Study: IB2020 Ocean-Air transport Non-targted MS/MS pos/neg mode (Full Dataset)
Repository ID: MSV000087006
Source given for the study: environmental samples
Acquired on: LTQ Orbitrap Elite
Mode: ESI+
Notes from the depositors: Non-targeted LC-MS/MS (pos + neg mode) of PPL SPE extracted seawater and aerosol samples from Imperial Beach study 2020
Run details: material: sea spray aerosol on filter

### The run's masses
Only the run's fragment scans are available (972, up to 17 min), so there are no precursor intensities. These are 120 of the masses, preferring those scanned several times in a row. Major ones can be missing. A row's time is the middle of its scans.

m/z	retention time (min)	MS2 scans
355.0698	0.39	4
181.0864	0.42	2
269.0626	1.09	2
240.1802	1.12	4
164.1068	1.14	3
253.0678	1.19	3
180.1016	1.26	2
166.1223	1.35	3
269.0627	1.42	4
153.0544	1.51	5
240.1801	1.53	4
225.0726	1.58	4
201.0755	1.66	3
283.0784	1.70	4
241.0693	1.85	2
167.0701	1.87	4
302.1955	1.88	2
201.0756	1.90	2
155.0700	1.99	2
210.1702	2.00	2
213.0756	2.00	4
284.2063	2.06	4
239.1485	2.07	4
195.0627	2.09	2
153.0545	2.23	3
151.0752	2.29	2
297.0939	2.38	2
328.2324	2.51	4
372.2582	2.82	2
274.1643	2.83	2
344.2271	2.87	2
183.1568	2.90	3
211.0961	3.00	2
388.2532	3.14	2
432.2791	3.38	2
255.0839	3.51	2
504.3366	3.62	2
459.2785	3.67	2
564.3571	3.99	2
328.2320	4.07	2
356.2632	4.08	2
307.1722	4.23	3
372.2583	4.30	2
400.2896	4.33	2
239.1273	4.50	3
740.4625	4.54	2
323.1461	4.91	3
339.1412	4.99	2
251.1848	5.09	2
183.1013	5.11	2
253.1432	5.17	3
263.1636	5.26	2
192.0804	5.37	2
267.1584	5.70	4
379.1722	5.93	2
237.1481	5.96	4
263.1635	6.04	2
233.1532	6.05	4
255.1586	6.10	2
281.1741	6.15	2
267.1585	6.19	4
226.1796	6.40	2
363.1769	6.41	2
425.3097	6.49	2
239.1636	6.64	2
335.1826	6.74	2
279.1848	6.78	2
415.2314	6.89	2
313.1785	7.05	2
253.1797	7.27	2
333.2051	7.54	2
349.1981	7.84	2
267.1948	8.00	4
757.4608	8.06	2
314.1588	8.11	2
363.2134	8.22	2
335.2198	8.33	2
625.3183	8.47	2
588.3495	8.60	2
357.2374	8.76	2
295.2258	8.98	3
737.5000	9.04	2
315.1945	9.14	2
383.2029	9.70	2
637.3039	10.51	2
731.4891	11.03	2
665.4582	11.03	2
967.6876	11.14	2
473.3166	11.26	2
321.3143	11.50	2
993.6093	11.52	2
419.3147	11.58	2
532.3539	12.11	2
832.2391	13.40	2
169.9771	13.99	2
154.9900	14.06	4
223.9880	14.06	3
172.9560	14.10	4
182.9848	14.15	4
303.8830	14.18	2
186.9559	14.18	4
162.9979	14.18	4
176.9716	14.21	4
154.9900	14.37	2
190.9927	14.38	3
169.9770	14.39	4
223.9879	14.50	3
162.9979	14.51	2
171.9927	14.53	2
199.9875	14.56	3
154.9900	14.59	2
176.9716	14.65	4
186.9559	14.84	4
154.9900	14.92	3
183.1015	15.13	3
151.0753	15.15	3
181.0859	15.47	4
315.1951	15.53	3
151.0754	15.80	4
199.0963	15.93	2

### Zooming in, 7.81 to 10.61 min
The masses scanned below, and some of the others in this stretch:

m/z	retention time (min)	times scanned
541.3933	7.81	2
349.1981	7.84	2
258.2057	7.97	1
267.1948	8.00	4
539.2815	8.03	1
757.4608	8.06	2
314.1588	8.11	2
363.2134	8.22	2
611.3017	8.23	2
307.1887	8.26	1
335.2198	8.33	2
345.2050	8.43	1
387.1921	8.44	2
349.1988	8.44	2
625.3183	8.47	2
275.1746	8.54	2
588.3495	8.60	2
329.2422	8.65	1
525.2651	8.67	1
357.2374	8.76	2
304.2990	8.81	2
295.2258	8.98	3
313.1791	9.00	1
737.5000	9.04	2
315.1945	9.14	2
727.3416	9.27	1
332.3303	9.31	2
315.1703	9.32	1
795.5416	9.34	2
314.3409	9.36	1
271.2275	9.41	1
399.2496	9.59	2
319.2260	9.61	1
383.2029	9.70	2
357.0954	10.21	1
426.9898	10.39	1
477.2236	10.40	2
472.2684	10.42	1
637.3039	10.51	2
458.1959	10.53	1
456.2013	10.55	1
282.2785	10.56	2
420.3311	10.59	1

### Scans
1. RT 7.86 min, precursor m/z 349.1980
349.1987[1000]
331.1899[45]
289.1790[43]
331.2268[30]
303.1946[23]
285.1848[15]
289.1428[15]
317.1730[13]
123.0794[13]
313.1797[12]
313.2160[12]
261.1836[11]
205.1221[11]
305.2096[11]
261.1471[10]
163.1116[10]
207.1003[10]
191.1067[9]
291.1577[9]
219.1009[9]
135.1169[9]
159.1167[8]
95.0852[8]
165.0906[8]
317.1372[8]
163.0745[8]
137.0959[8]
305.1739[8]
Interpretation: Best ion formula, uncertain: C18H30NaO5+. A better scan would help confirm this.

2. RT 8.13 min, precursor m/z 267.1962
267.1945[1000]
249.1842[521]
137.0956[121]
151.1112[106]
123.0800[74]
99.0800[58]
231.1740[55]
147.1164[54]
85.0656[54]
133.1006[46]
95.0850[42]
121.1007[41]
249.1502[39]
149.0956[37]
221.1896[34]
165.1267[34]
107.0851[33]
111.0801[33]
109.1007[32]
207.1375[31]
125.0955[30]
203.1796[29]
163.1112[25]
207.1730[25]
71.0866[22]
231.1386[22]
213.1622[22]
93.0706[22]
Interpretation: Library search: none. No confident formula. Mass differences fit 2 H2O to 231.1740. Small ions: 165.1267 C11H17O+, 151.1112 C10H15O+, 149.0956 C10H13O+, 147.1164 C11H15+, 137.0956 C9H13O+, 133.1006 C10H13+, 125.0955 C8H13O+, 123.0800 C8H11O+, 121.1007 C9H13+, 111.0801 C7H11O+, 109.1007 C8H13+, 107.0851 C8H11+, 99.0800 C6H11O+, 95.0850 C7H11+.

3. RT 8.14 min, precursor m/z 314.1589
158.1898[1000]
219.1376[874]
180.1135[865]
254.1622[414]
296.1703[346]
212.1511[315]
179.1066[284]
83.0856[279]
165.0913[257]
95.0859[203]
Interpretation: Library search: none. Tentative formulas, best first: C15H24NO6+, score 0.62. Assuming C15H24NO6+: assigned product ions: 219.1376 C14H19O2+, 179.1066 C11H15O2+, 165.0913 C10H13O2+, 95.0859 C7H11+, 83.0856 C6H11+.

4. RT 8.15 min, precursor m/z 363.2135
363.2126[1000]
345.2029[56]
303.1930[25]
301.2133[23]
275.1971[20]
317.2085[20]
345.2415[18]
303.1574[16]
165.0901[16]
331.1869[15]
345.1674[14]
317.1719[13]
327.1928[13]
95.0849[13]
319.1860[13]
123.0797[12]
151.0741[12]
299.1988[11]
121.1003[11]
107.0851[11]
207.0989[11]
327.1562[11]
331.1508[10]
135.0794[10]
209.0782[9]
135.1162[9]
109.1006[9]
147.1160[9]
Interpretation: Best ion formula, uncertain: C19H32NaO5+. Confidence 0.71.
Peak assignments:
  363.2126 precursor
  345.2029 C19H30NaO4+
  331.1869 C18H28NaO4+
  319.1860 C17H28NaO4+
  317.2085 C18H30NaO3+
  317.1719 C17H26NaO4+
  301.2133 C18H30NaO2+
  275.1971 C16H28NaO2+
  209.0782 C9H14NaO4+
  207.0989 C10H16NaO3+
  165.0901 C10H13O2+
  151.0741 C9H11O2+
  147.1160 C11H15+
  135.1162 C10H15+
  135.0794 C9H11O+
  123.0797 C8H11O+
  121.1003 C9H13+
  109.1006 C8H13+
  107.0851 C8H11+
  95.0849 C7H11+

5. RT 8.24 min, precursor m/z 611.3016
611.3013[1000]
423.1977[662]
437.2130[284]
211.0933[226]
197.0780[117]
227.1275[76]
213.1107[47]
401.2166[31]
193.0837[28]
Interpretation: Best ion formula, uncertain: C29H48NaO12+.
Peak assignments:
  611.3013 precursor
  437.2130 C21H34NaO8+
  423.1977 C20H32NaO8+
  401.2166 C20H33O8+
  227.1275 C12H19O4+
  213.1107 C11H17O4+
  211.0933 C9H16NaO4+
  197.0780 C8H14NaO4+
  193.0837 C9H14NaO3+

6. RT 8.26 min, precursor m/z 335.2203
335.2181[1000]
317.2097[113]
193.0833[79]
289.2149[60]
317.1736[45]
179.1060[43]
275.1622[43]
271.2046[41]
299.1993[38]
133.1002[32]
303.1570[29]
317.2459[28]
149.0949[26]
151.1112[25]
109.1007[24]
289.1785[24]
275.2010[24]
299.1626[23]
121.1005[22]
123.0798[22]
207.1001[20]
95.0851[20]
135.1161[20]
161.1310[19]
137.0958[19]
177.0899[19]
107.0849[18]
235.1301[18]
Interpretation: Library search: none. No confident formula. Mass differences fit H2O to 317.2097, 2 H2O to 299.1993, CH2O2 to 289.2149, CH2O2 + H2O to 271.2046. Small ions: 151.1112 C10H15O+, 137.0958 C9H13O+, 135.1161 C10H15+, 123.0798 C8H11O+, 121.1005 C9H13+, 109.1007 C8H13+, 107.0849 C8H11+, 95.0851 C7H11+.

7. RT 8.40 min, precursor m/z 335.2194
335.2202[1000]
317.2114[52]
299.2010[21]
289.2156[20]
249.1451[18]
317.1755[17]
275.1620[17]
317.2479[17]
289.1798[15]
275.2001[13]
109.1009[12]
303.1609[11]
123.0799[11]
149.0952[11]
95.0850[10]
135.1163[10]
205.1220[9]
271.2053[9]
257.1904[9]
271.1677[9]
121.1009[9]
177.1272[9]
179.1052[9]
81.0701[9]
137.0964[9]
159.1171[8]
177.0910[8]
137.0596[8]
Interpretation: Best ion formula, uncertain: C20H31O4+. A better scan would help confirm this. Confidence 0.88.
Peak assignments:
  335.2202 precursor
  289.2156 C19H29O2+
  275.2001 C18H27O2+
  271.2053 C19H27O+
  271.1677 C18H23O2+
  205.1220 C13H17O2+
  179.1052 C11H15O2+
  177.1272 C12H17O+
  177.0910 C11H13O2+
  159.1171 C12H15+
  149.0952 C10H13O+
  137.0964 C9H13O+
  137.0596 C8H9O2+
  135.1163 C10H15+
  123.0799 C8H11O+
  121.1009 C9H13+
  109.1009 C8H13+
  95.0850 C7H11+
  81.0701 C6H9+

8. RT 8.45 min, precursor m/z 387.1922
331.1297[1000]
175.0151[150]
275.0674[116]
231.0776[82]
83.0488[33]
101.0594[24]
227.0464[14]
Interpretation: Best ion formula, uncertain: C21H32KO4+. Another ion of the same compound would help confirm this. Confidence 0.75.
Peak assignments:
  331.1297 C17H24KO4+
  275.0674 C13H16KO4+
  231.0776 C12H16KO2+
  175.0151 C8H8KO2+

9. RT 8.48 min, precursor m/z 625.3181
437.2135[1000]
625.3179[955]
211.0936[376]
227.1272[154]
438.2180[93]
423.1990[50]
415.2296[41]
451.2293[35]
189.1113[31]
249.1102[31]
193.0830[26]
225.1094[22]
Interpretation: Best ion formula, uncertain: C30H50NaO12+.
Peak assignments:
  625.3179 precursor
  437.2135 C21H34NaO8+
  423.1990 C22H31O8+
  415.2296 C19H36NaO8+
  227.1272 C12H19O4+
  211.0936 C9H16NaO4+

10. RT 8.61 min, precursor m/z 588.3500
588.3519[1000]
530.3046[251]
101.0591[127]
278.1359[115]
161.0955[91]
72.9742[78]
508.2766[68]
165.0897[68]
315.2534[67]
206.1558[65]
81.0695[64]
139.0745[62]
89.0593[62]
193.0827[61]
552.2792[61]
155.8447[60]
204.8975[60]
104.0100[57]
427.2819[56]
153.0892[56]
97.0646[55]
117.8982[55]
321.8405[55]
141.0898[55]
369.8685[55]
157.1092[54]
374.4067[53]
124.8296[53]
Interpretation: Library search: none. No confident formula. Small ions: 101.0591 C5H9O2+, 97.0646 C6H9O+, 89.0593 C4H9O2+, 81.0695 C6H9+.

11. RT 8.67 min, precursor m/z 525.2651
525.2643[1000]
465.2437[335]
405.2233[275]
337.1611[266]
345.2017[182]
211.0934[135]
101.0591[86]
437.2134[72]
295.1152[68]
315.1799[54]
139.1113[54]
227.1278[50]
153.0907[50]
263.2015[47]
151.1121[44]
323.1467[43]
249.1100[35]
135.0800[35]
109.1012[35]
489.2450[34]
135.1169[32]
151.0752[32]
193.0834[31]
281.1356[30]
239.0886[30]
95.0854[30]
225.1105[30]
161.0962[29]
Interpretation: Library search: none. No confident formula. Mass differences fit 2 H2O to 489.2450, C2H4O2 to 465.2437, C6H12O6 to 345.2017. Small ions: 153.0907 C9H13O2+, 151.0752 C9H11O2+, 139.1113 C9H15O+, 135.0800 C9H11O+, 109.1012 C8H13+, 101.0591 C5H9O2+, 95.0854 C7H11+.

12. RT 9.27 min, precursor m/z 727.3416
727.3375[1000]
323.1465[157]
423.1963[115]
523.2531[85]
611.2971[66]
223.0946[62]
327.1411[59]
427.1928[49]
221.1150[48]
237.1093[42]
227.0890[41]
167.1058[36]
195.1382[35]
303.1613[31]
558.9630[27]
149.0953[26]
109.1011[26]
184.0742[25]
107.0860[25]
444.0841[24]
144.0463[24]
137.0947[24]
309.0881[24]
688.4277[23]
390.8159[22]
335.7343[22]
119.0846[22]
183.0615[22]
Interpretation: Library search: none. No confident formula. Small ions: 149.0953 C10H13O+, 109.1011 C8H13+.

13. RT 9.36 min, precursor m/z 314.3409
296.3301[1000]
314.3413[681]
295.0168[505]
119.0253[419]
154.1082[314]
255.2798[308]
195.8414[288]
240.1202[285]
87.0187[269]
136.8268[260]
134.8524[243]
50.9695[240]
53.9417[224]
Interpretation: Best ion formula, uncertain: C20H44NO+.

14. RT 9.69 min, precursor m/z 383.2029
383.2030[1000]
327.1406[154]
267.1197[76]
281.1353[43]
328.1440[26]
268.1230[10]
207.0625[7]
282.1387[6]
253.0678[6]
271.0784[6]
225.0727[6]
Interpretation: Likely Tributyl citrate, CCCCOC(=O)CC(O)(CC(=O)OCCCC)C(=O)OCCCC (C18H32O7, [M+Na]+). Confidence 0.87. Class: Carboxylic acids and derivatives.
Candidates for C18H32O7 [M+Na]+, with the chance of each:
  Tributyl citrate, CCCCOC(=O)CC(O)(CC(=O)OCCCC)C(=O)OCCCC (0.87)
  tris(2-methylpropyl) 2-hydroxypropane-1,2,3-tricarboxylate, CC(C)COC(=O)CC(O)(CC(=O)OCC(C)C)C(=O)OCC(C)C (0.06)
  not listed (0.07)
Peak assignments:
  383.2030 precursor
  327.1406 C14H24NaO7+
  281.1353 C13H22NaO5+
  267.1197 C12H20NaO5+
  253.0678 C10H14NaO6+
  207.0625 C9H12NaO4+

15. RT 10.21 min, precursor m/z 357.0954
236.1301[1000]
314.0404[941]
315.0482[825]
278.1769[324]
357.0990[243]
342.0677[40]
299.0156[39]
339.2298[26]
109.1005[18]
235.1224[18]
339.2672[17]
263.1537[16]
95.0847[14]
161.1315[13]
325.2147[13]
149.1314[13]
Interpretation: Best ion formula, uncertain: C19H22BrN2+. Confidence 0.61.
Peak assignments:
  357.0990 precursor
  315.0482 C16H16BrN2+
  314.0404 C16H15BrN2+•
  278.1769 C19H22N2+•
  236.1301 C16H16N2+•

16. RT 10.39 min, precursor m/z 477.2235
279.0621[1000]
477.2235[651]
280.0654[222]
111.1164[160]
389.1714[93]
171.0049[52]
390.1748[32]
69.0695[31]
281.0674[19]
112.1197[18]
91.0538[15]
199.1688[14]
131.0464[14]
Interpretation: Tentatively CC(C)C(=O)OCC(C)(C)C(OC(=O)c1ccccc1C(=O)OCc1ccccc1)C(C)C or a related isomer (C27H34O6, [M+Na]+). Confidence 0.56. Class: Benzene and substituted derivatives.
Peak assignments:
  477.2235 precursor
  389.1714 C23H26NaO4+
  279.0621 C15H12NaO4+
  111.1164 C8H15+

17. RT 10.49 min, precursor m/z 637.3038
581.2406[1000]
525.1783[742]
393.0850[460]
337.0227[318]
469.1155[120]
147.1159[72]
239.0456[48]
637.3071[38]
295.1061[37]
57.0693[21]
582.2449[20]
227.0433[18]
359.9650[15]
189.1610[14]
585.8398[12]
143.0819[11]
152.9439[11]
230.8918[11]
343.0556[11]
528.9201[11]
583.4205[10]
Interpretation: Best ion formula, uncertain: C33H51O8P2+. Confidence 0.58.
Candidates for C33H50O8P2 [M+H]+, with the chance of each:
  CC(C)(C)c1ccc(OP2(=O)OCC3(CO2)COP(=O)(Oc2ccc(C(C)(C)C)cc2C(C)(C)C)OC3)c(C(C)(C)C)c1 (0.47)
  not listed (0.53)
Peak assignments:
  637.3071 precursor
  581.2406 C29H43O8P2+
  525.1783 C25H35O8P2+
  469.1155 C21H27O8P2+
  393.0850 C15H23O8P2+
  337.0227 C11H15O8P2+
  239.0456 C11H12O4P+
  147.1159 C11H15+

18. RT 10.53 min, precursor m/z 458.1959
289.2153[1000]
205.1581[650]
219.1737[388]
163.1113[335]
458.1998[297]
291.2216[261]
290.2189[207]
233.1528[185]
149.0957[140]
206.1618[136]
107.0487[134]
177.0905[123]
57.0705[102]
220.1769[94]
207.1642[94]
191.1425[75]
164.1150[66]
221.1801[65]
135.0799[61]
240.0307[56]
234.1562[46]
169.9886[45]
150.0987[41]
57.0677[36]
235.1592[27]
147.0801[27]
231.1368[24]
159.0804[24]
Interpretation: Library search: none. No confident formula. Small ions: 163.1113 C11H15O+, 149.0957 C10H13O+, 135.0799 C9H11O+, 107.0487 C7H7O+.

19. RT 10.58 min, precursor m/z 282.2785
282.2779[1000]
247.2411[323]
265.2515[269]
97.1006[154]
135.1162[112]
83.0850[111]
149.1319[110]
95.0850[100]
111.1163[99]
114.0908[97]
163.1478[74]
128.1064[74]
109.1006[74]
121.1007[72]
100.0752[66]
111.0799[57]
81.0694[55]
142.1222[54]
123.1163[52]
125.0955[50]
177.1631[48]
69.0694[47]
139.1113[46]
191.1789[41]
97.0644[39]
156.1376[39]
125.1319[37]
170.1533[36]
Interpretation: A weak lead: FA 18:1 amide, C18H35NO, [M+H]+. Confidence 0.52.
Peak assignments:
  282.2779 precursor
  265.2515 C18H33O+
  247.2411 C18H31+
  170.1533 C10H20NO+
  156.1376 C9H18NO+
  149.1319 C11H17+
  142.1222 C8H16NO+
  139.1113 C9H15O+
  135.1162 C10H15+
  128.1064 C7H14NO+
  125.1319 C9H17+
  125.0955 C8H13O+
  123.1163 C9H15+
  121.1007 C9H13+
  114.0908 C6H12NO+
  111.1163 C8H15+
  111.0799 C7H11O+
  109.1006 C8H13+
  100.0752 C5H10NO+
  97.1006 C7H13+
  97.0644 C6H9O+
  95.0850 C7H11+
  83.0850 C6H11+
  81.0694 C6H9+
  69.0694 C5H9+

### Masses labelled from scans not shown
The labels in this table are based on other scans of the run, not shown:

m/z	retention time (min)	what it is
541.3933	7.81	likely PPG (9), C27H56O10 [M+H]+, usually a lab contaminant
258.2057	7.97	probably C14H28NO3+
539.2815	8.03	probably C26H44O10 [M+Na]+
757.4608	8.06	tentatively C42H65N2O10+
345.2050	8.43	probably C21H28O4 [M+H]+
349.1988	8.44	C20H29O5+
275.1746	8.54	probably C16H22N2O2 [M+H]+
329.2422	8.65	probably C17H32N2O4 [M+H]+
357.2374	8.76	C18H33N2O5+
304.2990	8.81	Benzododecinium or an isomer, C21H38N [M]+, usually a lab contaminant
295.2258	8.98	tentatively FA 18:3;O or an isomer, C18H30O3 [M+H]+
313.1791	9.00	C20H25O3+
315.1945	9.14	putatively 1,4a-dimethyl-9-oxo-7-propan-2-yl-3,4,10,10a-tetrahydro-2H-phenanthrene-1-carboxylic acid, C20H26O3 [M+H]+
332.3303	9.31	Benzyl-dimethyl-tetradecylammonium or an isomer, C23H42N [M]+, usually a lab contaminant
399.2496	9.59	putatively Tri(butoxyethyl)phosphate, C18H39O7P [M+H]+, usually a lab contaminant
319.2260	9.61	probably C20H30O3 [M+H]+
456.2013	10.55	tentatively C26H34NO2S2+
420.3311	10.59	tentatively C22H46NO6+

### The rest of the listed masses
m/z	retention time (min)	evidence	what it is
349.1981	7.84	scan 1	tentatively C18H30NaO5+
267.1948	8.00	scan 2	unlabelled
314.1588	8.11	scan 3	unlabelled
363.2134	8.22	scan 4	tentatively C19H32NaO5+
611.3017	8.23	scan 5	tentatively C29H48NaO12+
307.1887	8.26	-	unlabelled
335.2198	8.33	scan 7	tentatively C20H31O4+
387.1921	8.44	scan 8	tentatively C21H32KO4+
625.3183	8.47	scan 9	tentatively C30H50NaO12+
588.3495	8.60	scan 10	unlabelled
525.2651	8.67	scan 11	unlabelled
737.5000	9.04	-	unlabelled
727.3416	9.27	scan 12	unlabelled
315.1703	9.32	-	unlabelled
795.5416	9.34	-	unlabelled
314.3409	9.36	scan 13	tentatively C20H44NO+
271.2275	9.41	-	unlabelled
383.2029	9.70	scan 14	likely Tributyl citrate, C18H32O7 [M+Na]+, usually a lab contaminant
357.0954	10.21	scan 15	tentatively C19H22BrN2+
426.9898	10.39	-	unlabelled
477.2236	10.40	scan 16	tentatively CC(C)C(=O)OCC(C)(C)C(OC(=O)c1ccccc1C(=O)OCc1ccccc1)C(C)C or an isomer, C27H34O6 [M+Na]+, usually a lab contaminant
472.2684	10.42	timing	probably [M+NH4]+ of the molecule that gives 477.2236 (C27H34O6), usually a lab contaminant
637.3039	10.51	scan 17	tentatively C33H51O8P2+
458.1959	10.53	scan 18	unlabelled
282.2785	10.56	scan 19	tentatively FA 18:1 amide, C18H35NO [M+H]+, usually a lab contaminant

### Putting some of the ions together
- At 10.40 min, 2 masses probably come from one molecule, tentatively CC(C)C(=O)OCC(C)(C)C(OC(=O)c1ccccc1C(=O)OCc1ccccc1)C(C)C or an isomer (C27H34O6), usually a lab contaminant: 477.2236 [M+Na]+ and 472.2684 [M+NH4]+.